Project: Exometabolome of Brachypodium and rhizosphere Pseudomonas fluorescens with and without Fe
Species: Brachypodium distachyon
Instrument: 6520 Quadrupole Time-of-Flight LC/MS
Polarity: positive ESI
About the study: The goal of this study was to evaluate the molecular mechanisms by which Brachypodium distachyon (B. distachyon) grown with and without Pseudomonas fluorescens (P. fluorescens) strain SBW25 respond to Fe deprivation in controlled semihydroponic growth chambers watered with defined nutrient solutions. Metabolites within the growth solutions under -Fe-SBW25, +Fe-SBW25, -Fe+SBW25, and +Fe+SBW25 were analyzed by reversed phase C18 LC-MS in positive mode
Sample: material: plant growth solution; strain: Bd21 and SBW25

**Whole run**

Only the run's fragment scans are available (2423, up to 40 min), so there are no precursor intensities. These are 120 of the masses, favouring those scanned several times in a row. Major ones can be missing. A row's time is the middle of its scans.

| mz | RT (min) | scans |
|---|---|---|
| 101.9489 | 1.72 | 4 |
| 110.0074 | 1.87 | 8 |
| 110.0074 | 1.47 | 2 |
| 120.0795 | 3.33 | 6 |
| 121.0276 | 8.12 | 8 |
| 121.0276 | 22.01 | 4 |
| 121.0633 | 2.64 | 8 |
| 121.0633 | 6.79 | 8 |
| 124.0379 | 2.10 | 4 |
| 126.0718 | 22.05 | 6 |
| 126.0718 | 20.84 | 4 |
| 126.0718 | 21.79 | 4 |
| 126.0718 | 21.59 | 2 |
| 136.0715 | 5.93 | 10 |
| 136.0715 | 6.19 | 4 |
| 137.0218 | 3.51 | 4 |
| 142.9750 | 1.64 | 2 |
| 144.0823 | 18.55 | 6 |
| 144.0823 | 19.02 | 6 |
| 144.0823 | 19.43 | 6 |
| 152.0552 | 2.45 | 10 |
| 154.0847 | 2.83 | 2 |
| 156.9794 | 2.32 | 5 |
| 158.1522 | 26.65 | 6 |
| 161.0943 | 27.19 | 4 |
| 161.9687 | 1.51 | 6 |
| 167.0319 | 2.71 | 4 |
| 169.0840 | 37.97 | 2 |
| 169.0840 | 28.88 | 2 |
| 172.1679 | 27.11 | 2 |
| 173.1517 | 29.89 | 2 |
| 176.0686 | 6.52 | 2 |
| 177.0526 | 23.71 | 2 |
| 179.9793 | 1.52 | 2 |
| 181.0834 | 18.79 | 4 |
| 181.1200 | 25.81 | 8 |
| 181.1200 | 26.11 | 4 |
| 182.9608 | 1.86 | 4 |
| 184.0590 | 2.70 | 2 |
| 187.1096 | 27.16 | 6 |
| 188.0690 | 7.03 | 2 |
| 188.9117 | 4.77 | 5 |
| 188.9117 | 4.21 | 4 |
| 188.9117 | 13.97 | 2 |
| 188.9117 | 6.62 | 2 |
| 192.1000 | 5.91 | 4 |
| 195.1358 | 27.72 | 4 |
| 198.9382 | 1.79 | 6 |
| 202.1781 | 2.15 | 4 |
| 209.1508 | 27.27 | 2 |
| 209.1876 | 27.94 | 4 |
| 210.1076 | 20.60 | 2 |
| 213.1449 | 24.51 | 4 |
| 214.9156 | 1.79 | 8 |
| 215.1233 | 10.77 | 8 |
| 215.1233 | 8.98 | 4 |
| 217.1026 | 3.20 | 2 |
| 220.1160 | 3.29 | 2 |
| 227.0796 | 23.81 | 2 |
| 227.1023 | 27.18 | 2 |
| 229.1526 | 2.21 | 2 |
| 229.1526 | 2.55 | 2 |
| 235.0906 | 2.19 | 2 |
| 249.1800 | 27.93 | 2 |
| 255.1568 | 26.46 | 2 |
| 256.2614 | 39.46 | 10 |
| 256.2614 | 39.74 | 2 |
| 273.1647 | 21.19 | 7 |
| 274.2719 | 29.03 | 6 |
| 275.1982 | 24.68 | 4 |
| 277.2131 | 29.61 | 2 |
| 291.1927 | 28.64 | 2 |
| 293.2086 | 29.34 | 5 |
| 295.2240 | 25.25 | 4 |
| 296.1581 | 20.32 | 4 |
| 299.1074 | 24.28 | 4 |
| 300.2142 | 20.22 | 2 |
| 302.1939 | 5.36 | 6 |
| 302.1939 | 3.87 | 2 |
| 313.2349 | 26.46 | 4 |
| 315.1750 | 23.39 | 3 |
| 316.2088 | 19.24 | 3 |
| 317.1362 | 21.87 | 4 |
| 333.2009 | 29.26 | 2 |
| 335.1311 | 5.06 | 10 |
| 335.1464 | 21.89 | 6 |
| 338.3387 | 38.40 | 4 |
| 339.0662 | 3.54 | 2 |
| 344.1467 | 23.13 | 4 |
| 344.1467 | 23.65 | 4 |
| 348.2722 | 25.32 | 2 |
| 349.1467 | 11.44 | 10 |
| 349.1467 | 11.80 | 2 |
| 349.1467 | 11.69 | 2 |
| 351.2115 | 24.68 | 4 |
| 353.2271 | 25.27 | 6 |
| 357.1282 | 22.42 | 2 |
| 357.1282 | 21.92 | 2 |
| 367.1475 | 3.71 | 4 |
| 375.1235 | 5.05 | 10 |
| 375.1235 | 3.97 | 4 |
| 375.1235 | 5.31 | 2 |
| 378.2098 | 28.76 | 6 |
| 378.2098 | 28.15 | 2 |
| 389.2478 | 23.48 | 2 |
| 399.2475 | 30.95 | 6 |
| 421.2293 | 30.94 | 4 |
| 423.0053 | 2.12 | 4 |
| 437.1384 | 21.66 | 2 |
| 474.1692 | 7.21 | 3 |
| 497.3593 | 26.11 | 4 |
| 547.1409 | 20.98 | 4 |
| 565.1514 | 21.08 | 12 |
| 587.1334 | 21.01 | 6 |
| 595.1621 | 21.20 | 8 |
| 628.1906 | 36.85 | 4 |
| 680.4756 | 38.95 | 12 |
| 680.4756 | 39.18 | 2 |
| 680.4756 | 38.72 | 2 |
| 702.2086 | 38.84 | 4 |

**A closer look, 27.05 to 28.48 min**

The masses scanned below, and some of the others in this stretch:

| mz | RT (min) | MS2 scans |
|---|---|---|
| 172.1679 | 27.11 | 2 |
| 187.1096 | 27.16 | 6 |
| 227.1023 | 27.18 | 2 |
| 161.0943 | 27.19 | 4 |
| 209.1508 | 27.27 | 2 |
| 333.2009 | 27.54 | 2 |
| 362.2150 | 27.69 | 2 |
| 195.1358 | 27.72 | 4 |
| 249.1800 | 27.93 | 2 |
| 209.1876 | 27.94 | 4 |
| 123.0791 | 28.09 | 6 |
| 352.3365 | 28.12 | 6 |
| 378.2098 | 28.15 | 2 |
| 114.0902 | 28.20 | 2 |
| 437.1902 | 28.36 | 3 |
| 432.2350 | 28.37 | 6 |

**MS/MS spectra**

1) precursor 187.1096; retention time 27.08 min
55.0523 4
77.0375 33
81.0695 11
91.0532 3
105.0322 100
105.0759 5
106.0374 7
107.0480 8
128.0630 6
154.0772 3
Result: Ion formula C13H15O+; adduct and structure open.
Peaks: 77.0375 C6H5+; 81.0695 C6H9+; 105.0322 C7H5O+; 107.0480 C7H7O+

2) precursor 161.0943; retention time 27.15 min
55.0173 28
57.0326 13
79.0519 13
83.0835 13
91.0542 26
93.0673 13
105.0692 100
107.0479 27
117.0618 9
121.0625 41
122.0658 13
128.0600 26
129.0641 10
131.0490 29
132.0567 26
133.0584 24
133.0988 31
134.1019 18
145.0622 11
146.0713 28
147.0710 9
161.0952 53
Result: Ion formula C11H13O+; adduct and structure open.
Peaks: 55.0173 C3H3O+; 57.0326 C3H5O+; 91.0542 C7H7+; 105.0692 C8H9+; 107.0479 C7H7O+; 128.0600 C10H8+•; 131.0490 C9H7O+; 132.0567 C9H8O+•; 146.0713 C10H10O+•; 161.0952 C11H13O+ precursor

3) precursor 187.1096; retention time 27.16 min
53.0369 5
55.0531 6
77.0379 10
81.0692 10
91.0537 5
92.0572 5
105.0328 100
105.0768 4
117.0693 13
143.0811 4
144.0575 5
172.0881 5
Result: Ion formula C13H15O+; adduct and structure open.
Peaks: 55.0531 C4H7+; 77.0379 C6H5+; 81.0692 C6H9+; 91.0537 C7H7+; 105.0328 C7H5O+; 117.0693 C9H9+

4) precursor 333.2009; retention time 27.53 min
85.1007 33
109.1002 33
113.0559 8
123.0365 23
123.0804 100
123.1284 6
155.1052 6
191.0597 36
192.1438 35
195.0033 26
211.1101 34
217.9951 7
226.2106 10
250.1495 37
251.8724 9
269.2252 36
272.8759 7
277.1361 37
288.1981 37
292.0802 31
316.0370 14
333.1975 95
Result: Low-mass fragments fit 123.0804 C8H11O+, 109.1002 C8H13+, 85.1007 C6H13+.

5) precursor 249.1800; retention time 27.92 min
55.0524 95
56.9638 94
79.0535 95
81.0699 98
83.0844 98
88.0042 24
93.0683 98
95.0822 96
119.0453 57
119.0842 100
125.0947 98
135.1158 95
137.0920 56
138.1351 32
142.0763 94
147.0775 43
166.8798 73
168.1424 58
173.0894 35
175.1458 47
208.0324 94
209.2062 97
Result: Possibly a dimer of the ion at 125.0947. Low-mass fragments fit 83.0844 C6H11+.

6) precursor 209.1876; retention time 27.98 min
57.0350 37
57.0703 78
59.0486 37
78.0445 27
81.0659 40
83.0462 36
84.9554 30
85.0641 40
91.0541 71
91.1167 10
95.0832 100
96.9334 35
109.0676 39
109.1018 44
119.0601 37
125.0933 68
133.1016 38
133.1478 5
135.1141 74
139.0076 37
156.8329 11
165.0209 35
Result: Tentative composition C14H25O+. Much of the strong signal is not assigned to this ion.

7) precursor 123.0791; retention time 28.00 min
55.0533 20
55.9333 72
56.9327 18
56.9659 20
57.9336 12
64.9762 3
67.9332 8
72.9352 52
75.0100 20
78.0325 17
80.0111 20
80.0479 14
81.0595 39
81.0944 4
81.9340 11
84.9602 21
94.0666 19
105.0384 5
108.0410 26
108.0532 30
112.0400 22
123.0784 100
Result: Tentative composition C8H11O+. Much of the strong signal is not assigned to this ion.

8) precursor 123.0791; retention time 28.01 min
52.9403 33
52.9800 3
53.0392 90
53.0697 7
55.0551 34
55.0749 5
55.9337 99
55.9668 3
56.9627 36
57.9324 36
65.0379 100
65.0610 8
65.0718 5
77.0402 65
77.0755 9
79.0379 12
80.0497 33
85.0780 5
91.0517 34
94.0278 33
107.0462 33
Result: Likely formula C8H10O ([M+H]+, ion C8H11O+). Much of the strong signal is not assigned to this ion.

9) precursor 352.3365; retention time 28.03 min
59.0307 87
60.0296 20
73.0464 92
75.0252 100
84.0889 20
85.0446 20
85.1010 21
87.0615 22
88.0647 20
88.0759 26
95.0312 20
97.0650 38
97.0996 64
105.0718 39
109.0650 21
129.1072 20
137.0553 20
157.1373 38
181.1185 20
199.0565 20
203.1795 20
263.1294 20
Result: Low-mass fragments fit 97.0996 C7H13+, 97.0650 C6H9O+, 88.0759 C4H10NO+, 85.1010 C6H13+.

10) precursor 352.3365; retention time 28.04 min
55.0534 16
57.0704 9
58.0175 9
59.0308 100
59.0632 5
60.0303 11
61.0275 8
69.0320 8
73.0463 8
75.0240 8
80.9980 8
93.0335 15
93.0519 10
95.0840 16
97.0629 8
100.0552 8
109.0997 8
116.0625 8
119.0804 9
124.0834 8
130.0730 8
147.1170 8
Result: Low-mass fragments fit 119.0804 C4H11N2O2+, 109.0997 C8H13+, 95.0840 C7H11+, 93.0335 C6H5O+, 61.0275 C2H5O2+, 57.0704 C4H9+, 55.0534 C4H7+.

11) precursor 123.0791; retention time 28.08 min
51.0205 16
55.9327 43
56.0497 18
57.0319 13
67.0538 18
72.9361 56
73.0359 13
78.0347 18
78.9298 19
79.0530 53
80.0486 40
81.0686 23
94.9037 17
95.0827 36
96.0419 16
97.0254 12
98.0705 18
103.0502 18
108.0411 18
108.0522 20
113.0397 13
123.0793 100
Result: Tentative composition C8H11O+. Much of the strong signal is not assigned to this ion.

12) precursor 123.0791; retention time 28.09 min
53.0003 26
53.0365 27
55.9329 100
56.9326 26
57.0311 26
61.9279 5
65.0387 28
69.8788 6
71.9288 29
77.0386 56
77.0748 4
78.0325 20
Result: Likely formula C8H10O ([M+H]+, ion C8H11O+). Much of the strong signal is not assigned to this ion.

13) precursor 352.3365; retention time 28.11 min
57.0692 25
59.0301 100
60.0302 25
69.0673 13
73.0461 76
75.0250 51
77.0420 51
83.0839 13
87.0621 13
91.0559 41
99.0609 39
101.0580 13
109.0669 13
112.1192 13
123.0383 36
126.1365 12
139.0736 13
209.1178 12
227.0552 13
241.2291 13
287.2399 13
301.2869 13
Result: Low-mass fragments fit 83.0839 C6H11+, 57.0692 C4H9+.

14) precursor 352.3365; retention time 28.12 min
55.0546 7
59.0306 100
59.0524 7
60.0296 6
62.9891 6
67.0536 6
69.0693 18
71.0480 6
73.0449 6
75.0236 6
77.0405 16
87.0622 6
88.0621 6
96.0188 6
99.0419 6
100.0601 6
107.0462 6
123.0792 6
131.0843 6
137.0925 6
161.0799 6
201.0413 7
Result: Low-mass fragments fit 131.0843 C10H11+, 69.0693 C5H9+, 67.0536 C5H7+, 55.0546 C4H7+.

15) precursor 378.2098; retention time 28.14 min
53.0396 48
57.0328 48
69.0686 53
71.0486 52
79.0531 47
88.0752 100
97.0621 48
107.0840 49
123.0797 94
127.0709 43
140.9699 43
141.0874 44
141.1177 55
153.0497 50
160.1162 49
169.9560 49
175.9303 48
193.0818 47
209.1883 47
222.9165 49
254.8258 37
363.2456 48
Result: Ion formula C17H32NO8+; adduct and structure open. This scan alone may not settle the call. Much of the strong signal is not assigned to this ion.

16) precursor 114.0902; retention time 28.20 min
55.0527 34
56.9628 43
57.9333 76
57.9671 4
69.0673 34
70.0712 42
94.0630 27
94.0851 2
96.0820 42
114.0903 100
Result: Ion formula C6H12NO+; adduct and structure open. Much of the strong signal is not assigned to this ion.

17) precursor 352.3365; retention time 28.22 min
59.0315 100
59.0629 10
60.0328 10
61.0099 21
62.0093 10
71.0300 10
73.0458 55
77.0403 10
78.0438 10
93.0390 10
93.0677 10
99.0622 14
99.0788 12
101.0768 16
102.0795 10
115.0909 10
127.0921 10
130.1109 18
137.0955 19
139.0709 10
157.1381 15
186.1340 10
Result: Low-mass fragments fit 137.0955 C9H13O+.

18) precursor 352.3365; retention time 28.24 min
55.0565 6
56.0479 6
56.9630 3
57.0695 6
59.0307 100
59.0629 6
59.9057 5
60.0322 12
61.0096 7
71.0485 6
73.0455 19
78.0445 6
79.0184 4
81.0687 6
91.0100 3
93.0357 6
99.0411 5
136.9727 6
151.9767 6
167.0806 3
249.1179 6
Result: Low-mass fragments fit 81.0687 C6H9+, 57.0695 C4H9+, 56.0479 C3H6N+.

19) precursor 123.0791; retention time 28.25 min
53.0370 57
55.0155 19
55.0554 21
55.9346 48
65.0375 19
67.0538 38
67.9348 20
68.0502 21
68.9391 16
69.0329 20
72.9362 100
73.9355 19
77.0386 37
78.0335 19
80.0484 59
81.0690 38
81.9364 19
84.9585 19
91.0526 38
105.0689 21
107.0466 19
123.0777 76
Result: Neutral losses: H2O to 105.0689, CH4O to 91.0526, C2H2O to 81.0690, C2H6O to 77.0386. Low-mass fragments fit 105.0689 C8H9+, 81.0690 C6H9+, 80.0484 C5H6N+, 78.0335 C5H4N+, 77.0386 C6H5+, 67.0538 C5H7+, 65.0375 C5H5+.

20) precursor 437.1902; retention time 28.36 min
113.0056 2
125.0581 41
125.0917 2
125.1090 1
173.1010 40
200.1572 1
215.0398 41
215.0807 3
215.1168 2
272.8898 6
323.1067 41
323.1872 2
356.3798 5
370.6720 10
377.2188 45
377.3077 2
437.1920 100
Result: Tentative composition C24H30NaO6+. This scan alone may not settle the call.

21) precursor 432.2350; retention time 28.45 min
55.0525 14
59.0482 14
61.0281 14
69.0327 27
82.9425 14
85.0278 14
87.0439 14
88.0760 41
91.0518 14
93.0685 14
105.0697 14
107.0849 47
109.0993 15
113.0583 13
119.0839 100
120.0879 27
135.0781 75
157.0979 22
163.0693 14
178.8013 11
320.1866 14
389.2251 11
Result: Tentative composition C24H34NO6+. This scan alone may not settle the call.
Peaks: 59.0482 C3H7O+; 61.0281 C2H5O2+; 69.0327 C4H5O+; 85.0278 C4H5O2+; 87.0439 C4H7O2+; 93.0685 C7H9+; 105.0697 C8H9+; 107.0849 C8H11+; 109.0993 C8H13+; 113.0583 C6H9O2+; 119.0839 C9H11+

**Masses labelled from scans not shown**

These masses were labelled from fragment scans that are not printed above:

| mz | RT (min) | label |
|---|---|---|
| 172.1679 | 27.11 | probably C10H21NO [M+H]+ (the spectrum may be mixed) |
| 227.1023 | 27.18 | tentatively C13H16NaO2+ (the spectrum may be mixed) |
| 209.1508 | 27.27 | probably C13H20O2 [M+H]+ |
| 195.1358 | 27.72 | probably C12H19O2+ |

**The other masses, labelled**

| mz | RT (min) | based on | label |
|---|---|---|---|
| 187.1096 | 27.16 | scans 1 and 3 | C13H15O+ |
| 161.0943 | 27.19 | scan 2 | C11H13O+ |
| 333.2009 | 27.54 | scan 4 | no label |
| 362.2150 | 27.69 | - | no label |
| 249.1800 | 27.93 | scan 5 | no label |
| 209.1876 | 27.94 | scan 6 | tentatively C14H25O+ (the spectrum may be mixed) |
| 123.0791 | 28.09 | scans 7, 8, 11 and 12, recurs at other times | probably C8H10O [M+H]+ (the spectrum may be mixed) (perhaps background, or a peak's tail) |
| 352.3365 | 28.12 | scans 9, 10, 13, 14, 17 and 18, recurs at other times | no label (perhaps background, or a peak's tail) |
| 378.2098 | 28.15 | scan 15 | probably C17H32NO8+ (the spectrum may be mixed) |
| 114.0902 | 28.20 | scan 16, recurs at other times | probably C6H12NO+ (the spectrum may be mixed) (perhaps background, or a peak's tail) |
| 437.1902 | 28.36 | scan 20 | tentatively C24H30NaO6+ |
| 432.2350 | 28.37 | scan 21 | tentatively C24H34NO6+ |